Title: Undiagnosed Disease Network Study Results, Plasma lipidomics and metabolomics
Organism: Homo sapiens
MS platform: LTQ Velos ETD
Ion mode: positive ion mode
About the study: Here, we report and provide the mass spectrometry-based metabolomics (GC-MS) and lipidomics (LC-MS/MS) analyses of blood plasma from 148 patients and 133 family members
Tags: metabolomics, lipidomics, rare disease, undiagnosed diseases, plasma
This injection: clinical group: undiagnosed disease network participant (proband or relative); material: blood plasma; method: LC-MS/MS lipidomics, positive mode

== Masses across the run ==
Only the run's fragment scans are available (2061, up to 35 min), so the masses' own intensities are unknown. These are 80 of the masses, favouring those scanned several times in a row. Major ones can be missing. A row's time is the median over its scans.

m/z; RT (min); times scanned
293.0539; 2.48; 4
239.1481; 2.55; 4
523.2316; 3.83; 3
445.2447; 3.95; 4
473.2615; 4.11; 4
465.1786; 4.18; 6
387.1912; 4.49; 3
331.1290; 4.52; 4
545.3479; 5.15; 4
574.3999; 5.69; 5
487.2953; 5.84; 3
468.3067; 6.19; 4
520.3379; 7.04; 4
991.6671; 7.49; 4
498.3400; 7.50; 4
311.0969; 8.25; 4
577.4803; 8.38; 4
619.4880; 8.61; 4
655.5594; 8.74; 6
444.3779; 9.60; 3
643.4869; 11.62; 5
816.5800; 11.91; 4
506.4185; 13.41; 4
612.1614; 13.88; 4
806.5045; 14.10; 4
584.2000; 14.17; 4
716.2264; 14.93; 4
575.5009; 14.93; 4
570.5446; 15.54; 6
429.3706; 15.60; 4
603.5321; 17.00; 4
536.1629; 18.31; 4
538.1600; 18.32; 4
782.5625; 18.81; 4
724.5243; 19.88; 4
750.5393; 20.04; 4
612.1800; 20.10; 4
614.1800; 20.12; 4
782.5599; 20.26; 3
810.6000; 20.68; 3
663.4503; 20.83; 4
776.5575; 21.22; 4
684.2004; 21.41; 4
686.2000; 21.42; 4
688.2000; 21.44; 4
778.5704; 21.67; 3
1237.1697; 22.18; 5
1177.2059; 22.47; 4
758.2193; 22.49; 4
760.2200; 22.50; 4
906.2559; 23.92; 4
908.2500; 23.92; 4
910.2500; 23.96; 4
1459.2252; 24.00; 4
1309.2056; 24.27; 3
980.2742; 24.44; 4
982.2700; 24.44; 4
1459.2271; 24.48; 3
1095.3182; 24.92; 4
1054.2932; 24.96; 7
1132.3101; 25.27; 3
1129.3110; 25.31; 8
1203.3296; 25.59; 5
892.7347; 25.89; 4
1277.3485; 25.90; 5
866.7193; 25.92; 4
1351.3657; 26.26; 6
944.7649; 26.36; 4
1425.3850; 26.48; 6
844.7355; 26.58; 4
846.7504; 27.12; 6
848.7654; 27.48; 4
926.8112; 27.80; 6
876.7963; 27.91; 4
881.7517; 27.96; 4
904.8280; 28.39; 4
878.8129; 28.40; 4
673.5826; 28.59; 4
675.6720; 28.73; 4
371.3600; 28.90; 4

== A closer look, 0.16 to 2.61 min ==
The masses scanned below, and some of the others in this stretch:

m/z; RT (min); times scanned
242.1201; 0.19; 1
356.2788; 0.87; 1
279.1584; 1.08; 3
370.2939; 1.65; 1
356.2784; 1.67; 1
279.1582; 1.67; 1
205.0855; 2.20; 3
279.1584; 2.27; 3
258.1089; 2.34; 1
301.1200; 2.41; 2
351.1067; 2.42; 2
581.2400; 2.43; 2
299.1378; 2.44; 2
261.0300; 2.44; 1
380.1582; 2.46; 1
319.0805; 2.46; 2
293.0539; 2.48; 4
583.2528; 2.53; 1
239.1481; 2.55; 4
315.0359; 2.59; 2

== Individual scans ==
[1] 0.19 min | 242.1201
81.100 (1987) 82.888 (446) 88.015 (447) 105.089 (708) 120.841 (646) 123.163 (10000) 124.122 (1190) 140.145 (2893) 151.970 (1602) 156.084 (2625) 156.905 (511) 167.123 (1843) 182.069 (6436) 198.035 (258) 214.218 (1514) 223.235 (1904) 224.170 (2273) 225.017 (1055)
Best ion formula, uncertain: C12H20NO2S+. A better scan would help confirm this. Much of the strong signal is not assigned to this ion.

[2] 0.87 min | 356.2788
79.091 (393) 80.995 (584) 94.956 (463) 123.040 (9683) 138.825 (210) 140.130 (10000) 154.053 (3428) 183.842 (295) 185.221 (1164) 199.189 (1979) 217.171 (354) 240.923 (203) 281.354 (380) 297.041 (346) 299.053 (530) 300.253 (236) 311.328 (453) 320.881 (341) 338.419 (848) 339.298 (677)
Best ion formula, uncertain: C20H38NO4+. A better scan would help confirm this. Much of the strong signal is not assigned to this ion.

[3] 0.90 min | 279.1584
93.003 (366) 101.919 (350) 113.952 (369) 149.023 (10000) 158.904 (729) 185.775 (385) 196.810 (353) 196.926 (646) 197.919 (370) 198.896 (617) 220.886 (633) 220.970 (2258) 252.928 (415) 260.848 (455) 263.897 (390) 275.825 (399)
Likely formula C16H22O4 ([M+H]+, ion C16H23O4+). Class: Benzene and substituted derivatives. A better scan would help confirm this.
Fragment ions:
149.023: C8H5O3+

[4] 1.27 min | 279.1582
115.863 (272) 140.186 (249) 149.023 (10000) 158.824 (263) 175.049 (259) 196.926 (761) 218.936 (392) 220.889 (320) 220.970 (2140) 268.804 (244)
Likely formula C16H22O4 ([M+H]+, ion C16H23O4+). Class: Benzene and substituted derivatives.
Fragment ions:
149.023: C8H5O3+

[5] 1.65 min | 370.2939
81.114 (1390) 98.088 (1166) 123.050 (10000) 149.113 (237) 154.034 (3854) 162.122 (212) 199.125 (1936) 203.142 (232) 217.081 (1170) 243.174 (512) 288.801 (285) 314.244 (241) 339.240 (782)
Best ion formula, uncertain: C21H40NO4+. A better scan would help confirm this. Much of the strong signal is not assigned to this ion.

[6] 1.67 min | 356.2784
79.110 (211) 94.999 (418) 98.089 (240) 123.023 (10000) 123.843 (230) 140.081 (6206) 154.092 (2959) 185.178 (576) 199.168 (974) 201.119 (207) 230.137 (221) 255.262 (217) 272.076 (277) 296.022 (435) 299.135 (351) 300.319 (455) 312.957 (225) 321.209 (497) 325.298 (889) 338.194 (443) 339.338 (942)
Best ion formula, uncertain: C20H38NO4+. A better scan would help confirm this.

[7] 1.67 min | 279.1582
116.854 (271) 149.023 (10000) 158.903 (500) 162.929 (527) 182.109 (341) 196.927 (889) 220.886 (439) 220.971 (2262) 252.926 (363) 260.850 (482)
Likely formula C16H22O4 ([M+H]+, ion C16H23O4+). Class: Benzene and substituted derivatives.
Fragment ions:
149.023: C8H5O3+

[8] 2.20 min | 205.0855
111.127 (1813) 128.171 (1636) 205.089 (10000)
Best ion formula, uncertain: C12H13O3+. A better scan would help confirm this.

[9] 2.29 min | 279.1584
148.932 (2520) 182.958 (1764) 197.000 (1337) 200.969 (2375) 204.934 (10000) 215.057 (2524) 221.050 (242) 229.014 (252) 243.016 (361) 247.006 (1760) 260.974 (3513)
Best ion formula, uncertain: C16H23O4+. A better scan would help confirm this. Much of the strong signal is not assigned to this ion.

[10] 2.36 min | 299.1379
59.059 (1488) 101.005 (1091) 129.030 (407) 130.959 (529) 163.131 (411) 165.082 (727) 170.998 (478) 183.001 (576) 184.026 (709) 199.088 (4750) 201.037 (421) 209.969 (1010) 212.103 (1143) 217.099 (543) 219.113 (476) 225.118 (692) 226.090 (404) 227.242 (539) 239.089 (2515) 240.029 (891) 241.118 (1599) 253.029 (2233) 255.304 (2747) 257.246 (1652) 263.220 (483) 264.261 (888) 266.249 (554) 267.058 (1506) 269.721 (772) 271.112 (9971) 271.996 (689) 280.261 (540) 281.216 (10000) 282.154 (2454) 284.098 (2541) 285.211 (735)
Best ion formula, uncertain: C17H19N2O3+. A better scan would help confirm this.

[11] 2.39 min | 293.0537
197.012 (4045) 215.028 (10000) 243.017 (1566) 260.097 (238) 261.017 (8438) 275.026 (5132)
Likely inorganic or metal-containing ion. A better scan would help confirm this.

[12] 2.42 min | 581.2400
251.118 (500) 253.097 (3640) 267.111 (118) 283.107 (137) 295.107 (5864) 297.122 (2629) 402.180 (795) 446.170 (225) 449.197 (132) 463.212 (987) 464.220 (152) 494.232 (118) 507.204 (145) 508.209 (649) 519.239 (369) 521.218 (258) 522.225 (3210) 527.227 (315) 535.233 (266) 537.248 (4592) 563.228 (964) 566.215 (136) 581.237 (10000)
Likely formula C33H32N4O6 ([M+H]+, ion C33H33N4O6+).
Fragment ions:
251.118: C16H15N2O+
253.097: C15H13N2O2+
295.107: C17H15N2O3+
297.122: C17H17N2O3+
402.180: C24H24N3O3+
519.239: C32H31N4O3+ (CH2O3 lost)
521.218: C31H29N4O4+ (C2H4O2 lost)
527.227: C30H31N4O5+ (C3H2O lost)
535.233: C32H31N4O4+ (CH2O2 lost)
537.248: C32H33N4O4+ (CO2 lost)
563.228: C33H31N4O5+ (H2O lost)
581.237: C33H33N4O6+ precursor

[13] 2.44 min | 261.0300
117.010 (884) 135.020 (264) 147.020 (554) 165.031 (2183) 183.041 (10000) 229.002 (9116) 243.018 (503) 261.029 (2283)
Likely metal adduct ion.

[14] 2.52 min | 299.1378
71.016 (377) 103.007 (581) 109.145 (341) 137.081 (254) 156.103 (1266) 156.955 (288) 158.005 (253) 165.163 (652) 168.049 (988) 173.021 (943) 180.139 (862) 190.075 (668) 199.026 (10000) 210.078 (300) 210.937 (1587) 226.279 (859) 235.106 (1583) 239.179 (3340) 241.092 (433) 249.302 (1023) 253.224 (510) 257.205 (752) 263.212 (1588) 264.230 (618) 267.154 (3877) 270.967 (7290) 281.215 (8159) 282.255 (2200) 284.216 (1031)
Best ion formula, uncertain: C17H19N2O3+. A better scan would help confirm this. Much of the strong signal is not assigned to this ion.

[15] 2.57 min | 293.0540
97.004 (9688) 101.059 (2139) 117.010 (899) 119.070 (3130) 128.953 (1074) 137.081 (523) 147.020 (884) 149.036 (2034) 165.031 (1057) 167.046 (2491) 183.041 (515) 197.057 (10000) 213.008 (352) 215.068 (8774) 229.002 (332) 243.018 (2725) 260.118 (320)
Likely inorganic or metal-containing ion. A better scan would help confirm this.

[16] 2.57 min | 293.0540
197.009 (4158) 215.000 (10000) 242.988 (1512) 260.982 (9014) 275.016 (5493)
Likely inorganic or metal-containing ion. A better scan would help confirm this.

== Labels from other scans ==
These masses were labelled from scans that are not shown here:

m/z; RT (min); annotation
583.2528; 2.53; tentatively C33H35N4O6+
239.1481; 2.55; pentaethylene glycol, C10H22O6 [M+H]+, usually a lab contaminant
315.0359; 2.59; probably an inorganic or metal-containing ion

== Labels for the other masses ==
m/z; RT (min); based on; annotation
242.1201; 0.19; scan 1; tentatively C12H20NO2S+ (the spectrum may be mixed)
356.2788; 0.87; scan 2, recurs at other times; tentatively C20H38NO4+ (the spectrum may be mixed) (perhaps background, or a peak's tail)
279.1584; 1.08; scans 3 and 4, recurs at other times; probably C16H22O4 [M+H]+ (perhaps background, or a peak's tail)
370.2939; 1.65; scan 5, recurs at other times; tentatively C21H40NO4+ (the spectrum may be mixed) (perhaps background, or a peak's tail)
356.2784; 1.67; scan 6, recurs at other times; tentatively C20H38NO4+ (perhaps background, or a peak's tail)
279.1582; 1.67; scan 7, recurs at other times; probably C16H22O4 [M+H]+ (perhaps background, or a peak's tail)
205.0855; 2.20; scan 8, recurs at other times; tentatively C12H13O3+ (perhaps background, or a peak's tail)
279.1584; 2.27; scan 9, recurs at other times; tentatively C16H23O4+ (the spectrum may be mixed) (perhaps background, or a peak's tail)
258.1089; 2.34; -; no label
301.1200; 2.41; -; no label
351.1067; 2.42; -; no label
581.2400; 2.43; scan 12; probably C33H32N4O6 [M+H]+
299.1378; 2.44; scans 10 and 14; tentatively C17H19N2O3+
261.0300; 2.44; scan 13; probably a metal adduct ion
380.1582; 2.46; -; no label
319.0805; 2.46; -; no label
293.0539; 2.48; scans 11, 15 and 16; probably an inorganic or metal-containing ion